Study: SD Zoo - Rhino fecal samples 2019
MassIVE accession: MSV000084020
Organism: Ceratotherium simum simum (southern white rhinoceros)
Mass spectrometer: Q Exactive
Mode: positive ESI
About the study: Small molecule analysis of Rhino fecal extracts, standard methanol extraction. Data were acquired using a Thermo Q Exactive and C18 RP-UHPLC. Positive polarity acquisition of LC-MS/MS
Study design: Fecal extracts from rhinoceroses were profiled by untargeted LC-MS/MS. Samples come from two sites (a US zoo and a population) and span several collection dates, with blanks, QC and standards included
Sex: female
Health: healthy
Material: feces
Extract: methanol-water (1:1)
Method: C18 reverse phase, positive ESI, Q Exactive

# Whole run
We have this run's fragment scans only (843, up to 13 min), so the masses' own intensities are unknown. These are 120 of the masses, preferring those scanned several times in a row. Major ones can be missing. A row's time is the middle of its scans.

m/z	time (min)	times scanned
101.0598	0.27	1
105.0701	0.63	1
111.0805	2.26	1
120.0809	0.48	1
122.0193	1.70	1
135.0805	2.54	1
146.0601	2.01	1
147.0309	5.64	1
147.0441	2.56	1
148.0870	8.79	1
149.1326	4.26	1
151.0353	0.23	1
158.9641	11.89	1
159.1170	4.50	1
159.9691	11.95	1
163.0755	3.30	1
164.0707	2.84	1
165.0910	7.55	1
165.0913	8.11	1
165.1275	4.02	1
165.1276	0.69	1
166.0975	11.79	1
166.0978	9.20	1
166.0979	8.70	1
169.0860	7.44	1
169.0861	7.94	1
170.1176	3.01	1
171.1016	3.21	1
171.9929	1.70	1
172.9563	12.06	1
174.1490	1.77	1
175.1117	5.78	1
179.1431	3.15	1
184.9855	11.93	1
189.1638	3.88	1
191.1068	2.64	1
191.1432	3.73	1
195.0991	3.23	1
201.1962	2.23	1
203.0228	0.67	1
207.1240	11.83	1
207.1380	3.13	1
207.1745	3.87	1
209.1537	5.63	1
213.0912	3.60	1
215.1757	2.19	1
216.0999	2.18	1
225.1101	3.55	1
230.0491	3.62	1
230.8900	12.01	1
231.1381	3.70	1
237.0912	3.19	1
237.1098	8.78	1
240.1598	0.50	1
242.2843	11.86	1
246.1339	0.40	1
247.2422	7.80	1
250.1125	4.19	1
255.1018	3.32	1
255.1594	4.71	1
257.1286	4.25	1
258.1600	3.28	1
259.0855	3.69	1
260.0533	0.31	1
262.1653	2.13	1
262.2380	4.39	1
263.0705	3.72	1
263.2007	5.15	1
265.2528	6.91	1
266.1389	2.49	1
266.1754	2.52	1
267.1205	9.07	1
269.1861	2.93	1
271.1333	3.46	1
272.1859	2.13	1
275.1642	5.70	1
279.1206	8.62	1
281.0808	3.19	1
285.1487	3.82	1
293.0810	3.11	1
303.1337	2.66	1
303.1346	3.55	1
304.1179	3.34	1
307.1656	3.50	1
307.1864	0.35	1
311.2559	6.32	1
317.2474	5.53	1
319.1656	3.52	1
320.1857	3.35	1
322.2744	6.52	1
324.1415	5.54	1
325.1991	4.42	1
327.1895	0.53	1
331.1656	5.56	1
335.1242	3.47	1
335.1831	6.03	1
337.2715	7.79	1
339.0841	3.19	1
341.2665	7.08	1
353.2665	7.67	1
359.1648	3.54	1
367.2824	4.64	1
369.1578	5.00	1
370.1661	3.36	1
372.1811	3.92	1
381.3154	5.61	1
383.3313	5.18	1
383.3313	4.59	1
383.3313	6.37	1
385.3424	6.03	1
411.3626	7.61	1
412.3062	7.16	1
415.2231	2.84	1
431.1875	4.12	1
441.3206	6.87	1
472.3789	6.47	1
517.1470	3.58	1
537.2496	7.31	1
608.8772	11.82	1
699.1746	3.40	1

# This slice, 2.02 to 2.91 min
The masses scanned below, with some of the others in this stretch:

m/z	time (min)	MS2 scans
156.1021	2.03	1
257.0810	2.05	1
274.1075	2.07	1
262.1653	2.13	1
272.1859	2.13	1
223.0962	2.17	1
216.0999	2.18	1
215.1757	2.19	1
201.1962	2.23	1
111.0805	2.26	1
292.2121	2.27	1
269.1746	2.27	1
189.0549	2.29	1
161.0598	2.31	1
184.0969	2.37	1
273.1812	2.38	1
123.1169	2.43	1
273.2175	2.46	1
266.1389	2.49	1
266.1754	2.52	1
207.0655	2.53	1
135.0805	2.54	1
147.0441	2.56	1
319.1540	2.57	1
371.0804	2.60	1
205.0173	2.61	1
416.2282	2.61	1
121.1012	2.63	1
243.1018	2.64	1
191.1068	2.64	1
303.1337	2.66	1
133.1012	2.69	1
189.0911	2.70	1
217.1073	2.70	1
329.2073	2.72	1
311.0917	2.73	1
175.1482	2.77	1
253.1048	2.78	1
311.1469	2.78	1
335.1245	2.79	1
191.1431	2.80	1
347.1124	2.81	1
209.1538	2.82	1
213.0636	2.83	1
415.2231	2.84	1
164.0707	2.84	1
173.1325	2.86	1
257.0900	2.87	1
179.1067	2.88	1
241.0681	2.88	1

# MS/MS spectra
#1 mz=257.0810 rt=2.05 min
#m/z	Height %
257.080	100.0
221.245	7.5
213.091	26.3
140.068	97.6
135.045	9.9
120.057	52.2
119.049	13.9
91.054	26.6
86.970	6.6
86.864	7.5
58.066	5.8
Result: Neutral losses: CO2 to 213.091. Ion C15H13O4+, likely [M+H]+ of C15H12O4; structure open.
Possible structures for C15H12O4 [M+H]+ (probability):
  14% isoliquiritigenin, O=C(C=Cc1ccc(O)cc1)c1ccc(O)cc1O
  3% 4-(1,3-benzodioxol-4-yloxymethyl)benzaldehyde, O=Cc1ccc(COc2cccc3c2OCO3)cc1
  3% 2-Dehydro-O-desmethylangolensin, C=C(C(=O)c1ccc(O)cc1O)c1ccc(O)cc1
  80% other

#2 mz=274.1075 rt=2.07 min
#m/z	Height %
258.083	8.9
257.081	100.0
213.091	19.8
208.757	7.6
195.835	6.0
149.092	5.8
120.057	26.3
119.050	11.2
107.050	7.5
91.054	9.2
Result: Comes out with scan 1, and the two masses fit one molecule, C15H12O4, as [M+H]+ there and [M+NH4]+ here. The ion is then C15H16NO4+.

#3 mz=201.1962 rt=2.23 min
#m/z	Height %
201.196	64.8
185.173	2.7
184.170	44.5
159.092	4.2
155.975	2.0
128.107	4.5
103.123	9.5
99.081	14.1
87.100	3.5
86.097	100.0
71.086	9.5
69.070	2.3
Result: Level 2: C11H24N2O | [M+H]+ | CCCCCC(=O)NCCCCCN

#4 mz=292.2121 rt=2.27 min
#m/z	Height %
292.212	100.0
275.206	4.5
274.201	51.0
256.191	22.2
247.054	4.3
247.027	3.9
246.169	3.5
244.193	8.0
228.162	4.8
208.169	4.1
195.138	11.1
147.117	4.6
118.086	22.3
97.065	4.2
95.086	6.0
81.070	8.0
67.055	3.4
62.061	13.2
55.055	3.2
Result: Ion C14H30NO5+; neutral C14H29NO5, RDBE 1; structure open.

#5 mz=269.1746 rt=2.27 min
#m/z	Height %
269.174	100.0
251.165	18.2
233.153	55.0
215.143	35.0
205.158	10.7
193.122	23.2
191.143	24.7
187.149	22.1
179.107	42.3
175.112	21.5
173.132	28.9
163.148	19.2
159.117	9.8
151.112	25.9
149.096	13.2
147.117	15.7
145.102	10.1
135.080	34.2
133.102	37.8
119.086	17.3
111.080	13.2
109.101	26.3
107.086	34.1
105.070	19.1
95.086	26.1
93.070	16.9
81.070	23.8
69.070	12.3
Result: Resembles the [M+H-H2O]+ spectrum of Dihydroartemisinin (CC1CCC2C(C)C(O)OC3OC4(C)CCC1C32OO4, m/z 267.1591); the precursor differs by +H2. Ion formula C15H25O4+. The formula is firmer than the structure.

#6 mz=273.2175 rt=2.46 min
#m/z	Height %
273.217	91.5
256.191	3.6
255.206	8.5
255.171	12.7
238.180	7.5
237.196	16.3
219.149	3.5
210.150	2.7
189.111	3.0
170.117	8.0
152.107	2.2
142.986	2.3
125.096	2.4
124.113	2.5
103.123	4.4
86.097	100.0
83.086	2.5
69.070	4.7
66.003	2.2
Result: Ion C14H29N2O3+, likely [M+H]+ of C14H28N2O3; structure open. Class: Fatty Acyls.
Possible structures for C14H28N2O3 [M+H]+ (probability):
  20% NCCCCCNC(=O)CCCCCCCC(=O)O (in silico)
  80% other

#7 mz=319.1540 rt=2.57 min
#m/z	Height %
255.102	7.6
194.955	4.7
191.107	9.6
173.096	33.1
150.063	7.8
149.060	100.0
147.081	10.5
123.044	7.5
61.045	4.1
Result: Neutral losses: C6H10O4 to 173.096. Ion formula probably C18H23O5+.

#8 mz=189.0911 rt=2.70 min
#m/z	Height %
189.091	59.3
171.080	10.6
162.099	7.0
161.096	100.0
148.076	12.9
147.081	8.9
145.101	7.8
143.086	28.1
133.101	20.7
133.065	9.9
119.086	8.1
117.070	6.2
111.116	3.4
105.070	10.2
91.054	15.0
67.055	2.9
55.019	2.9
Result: The ion is C12H13O2+.
Possible structures for C12H14O3 [M+H-H2O]+ (probability):
  7% 7-(5-oxocyclopenten-1-yl)hept-5-ynoic acid, O=C(O)CCCC#CCC1=CCCC1=O
  3% 9-butylidene-8,10-dioxatricyclo[4.3.1.01,6]dec-4-en-7-one, CCCC=C1OC(=O)C23C=CCCC12O3
  90% other

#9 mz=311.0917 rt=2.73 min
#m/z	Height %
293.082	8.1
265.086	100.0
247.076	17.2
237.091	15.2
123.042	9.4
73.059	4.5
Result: The ion is C18H15O5+.

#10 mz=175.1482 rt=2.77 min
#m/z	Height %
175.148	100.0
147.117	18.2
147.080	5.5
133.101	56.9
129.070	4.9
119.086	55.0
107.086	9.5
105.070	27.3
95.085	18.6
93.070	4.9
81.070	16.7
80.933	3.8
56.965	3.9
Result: The ion is C13H19+.
Possible structures for C13H20O [M+H-H2O]+ (probability):
  12% 2,5,5-trimethyl-1,3,6,7-tetrahydronaphthalen-2-ol, CC1(O)CC=C2C(=CCCC2(C)C)C1
  3% CC1=CC2=CC(O)CC(C)(C)C2CC1 (in silico)
  85% other

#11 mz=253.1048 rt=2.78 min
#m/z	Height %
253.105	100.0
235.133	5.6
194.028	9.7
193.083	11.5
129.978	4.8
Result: Neutral losses: C2H4O2 to 193.083. Ion formula probably C11H18NaO5+.

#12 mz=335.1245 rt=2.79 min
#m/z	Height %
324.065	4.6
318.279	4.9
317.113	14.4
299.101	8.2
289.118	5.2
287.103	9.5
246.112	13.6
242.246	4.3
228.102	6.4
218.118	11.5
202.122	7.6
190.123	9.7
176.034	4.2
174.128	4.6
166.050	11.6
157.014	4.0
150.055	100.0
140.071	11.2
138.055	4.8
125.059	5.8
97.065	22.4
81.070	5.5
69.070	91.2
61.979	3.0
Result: The ion is C16H19N2O6+.

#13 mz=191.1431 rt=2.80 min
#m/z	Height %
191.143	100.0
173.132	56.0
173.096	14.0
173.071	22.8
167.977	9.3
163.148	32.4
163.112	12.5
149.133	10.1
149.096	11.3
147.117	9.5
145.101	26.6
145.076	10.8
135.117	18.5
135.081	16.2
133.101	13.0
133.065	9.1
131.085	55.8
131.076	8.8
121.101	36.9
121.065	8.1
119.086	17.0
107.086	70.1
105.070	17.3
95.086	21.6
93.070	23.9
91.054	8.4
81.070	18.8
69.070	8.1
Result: The ion is C13H19O+.

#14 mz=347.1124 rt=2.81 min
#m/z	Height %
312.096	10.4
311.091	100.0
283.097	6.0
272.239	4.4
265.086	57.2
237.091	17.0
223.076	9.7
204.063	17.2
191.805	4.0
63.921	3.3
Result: Ion C18H19O7+, likely [M+H]+ of C18H18O7; structure open.
Possible structures for C18H18O7 [M+H]+ (probability):
  10% Icacenone, O=C1CC2C(CC3OC(=O)C4C3C23COC4(O)C(O)C3)c2occc21
  6% O=C1OCC(C(O)c2ccc(O)c(O)c2)C1Cc1ccc(O)c(O)c1
  3% O=C(O)CCCC1=C(CCCC(=O)O)C(=O)c2c(O)cccc2C1=O
  81% other

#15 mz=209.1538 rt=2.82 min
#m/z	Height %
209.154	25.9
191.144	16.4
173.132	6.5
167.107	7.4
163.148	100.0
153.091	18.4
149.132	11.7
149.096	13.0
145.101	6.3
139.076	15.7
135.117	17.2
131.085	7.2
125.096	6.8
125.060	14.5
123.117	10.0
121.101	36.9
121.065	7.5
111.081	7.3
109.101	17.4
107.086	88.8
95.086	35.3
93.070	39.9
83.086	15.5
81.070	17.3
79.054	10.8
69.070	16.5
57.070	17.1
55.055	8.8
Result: The ion is C13H21O2+.

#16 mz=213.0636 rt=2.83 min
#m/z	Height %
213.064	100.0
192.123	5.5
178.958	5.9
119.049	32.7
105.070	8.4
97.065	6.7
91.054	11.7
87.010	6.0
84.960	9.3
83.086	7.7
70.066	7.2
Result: The ion is C10H10N2NaO2+. Another ion of the same compound would help confirm this.

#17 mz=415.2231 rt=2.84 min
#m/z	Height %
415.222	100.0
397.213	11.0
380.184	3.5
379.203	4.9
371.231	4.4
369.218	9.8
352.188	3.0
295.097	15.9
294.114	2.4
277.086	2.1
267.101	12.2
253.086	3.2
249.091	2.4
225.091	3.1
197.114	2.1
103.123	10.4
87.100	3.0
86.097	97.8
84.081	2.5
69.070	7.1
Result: Ion formula probably C23H31N2O5+.

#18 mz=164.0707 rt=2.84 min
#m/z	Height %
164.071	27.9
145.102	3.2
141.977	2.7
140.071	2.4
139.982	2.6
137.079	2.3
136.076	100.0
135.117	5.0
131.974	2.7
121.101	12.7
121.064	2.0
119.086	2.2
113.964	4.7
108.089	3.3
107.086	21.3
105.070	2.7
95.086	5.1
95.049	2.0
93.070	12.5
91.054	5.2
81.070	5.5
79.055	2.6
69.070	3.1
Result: The ion is C9H10NO2+.
Possible structures for C9H11NO3 [M+H-H2O]+ (probability):
  15% Tyrosine, NC(Cc1ccc(O)cc1)C(=O)O
  5% 2-(2-imino-6-oxocyclohexylidene)propanoic acid, CC(C(=O)O)=C1C(=N)CCCC1=O
  4% CC(=O)c1c(CO)cnc(C)c1O
  3% 3-Hydroxyphenylalanine, NC(Cc1cccc(O)c1)C(=O)O
  73% other

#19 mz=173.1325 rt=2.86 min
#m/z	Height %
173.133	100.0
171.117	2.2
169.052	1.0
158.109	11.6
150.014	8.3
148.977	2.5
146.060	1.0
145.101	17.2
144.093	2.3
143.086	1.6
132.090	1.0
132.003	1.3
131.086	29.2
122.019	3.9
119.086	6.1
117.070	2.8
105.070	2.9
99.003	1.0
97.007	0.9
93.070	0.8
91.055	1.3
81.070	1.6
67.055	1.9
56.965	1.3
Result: The ion is C13H17+.
Possible structures (probability):
  10% 4,6,7-trimethyl-1,2,3,4-tetrahydronaphthalen-1-ol, Cc1cc2c(cc1C)C(O)CCC2C as [M+H-H2O]+
  4% 2,2,4,7-tetramethyl-1,3-dihydroinden-1-ol, Cc1ccc(C)c2c1CC(C)(C)C2O as [M+H-H2O]+
  3% 1,1,6-Trimethyl-1,2-dihydronaphthalene, Cc1ccc2c(c1)C=CCC2(C)C as [M+H]+
  83% other

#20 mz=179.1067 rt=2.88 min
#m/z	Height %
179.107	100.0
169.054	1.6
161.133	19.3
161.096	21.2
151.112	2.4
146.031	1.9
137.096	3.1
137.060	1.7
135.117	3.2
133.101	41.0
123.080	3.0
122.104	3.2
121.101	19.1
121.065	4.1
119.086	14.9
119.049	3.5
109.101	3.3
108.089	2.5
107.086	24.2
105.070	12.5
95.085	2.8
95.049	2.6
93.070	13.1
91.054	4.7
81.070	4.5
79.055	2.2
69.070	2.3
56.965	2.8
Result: Ion C11H15O2+, likely [M+H]+ of C11H14O2; structure open.
Possible structures (probability):
  19% Loliolide, CC1(C)CC(O)CC2(C)OC(=O)C=C12 as [M+H-H2O]+
  4% 4a,7-dimethyl-6,8a-dihydro-5H-chromen-2-one, CC1=CC2OC(=O)C=CC2(C)CC1 as [M+H]+
  77% other

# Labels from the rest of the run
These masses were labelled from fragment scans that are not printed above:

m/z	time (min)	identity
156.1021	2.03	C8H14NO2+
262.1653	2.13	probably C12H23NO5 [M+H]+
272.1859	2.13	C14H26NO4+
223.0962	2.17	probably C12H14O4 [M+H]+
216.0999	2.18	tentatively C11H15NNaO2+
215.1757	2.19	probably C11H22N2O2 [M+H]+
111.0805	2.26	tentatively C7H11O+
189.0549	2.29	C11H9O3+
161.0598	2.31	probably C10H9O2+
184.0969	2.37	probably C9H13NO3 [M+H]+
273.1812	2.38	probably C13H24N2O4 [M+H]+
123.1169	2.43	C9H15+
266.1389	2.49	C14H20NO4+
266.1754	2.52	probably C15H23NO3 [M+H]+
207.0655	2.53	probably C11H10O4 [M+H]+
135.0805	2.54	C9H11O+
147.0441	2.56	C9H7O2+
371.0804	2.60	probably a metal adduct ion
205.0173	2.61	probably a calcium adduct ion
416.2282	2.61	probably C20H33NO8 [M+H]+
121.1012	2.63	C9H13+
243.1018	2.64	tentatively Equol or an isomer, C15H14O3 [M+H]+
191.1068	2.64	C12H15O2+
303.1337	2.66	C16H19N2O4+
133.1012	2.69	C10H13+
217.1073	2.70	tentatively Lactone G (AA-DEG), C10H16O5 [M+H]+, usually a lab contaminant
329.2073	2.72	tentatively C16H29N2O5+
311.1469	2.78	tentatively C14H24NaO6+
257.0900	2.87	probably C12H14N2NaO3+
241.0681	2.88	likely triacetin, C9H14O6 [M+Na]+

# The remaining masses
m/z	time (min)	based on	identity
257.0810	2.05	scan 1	probably C15H12O4 [M+H]+
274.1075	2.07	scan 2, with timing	probably [M+NH4]+ of the molecule that gives 257.0810 (C15H12O4)
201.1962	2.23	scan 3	putatively CCCCCC(=O)NCCCCCN, C11H24N2O [M+H]+
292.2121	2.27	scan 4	C14H30NO5+
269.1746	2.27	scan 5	C15H25O4+
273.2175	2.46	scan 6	probably C14H28N2O3 [M+H]+
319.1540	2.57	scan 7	tentatively C18H23O5+
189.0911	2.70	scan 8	C12H13O2+
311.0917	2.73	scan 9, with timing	probably [M+H-2H2O]+ of the molecule that gives 347.1124 (C18H18O7)
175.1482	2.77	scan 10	C13H19+
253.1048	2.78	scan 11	tentatively C11H18NaO5+
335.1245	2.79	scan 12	C16H19N2O6+
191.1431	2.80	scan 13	C13H19O+
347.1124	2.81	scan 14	probably C18H18O7 [M+H]+
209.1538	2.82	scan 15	C13H21O2+
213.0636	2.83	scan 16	probably C10H10N2NaO2+
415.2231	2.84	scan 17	tentatively C23H31N2O5+
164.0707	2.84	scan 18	C9H10NO2+
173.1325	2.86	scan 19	C13H17+
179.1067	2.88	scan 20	probably C11H14O2 [M+H]+

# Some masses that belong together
- At 2.05 min, 2 masses probably come from one molecule, C15H12O4: 257.0810 [M+H]+ and 274.1075 [M+NH4]+.
- At 2.81 min, 2 masses probably come from one molecule, C18H18O7: 347.1124 [M+H]+ and 311.0917 [M+H-2H2O]+.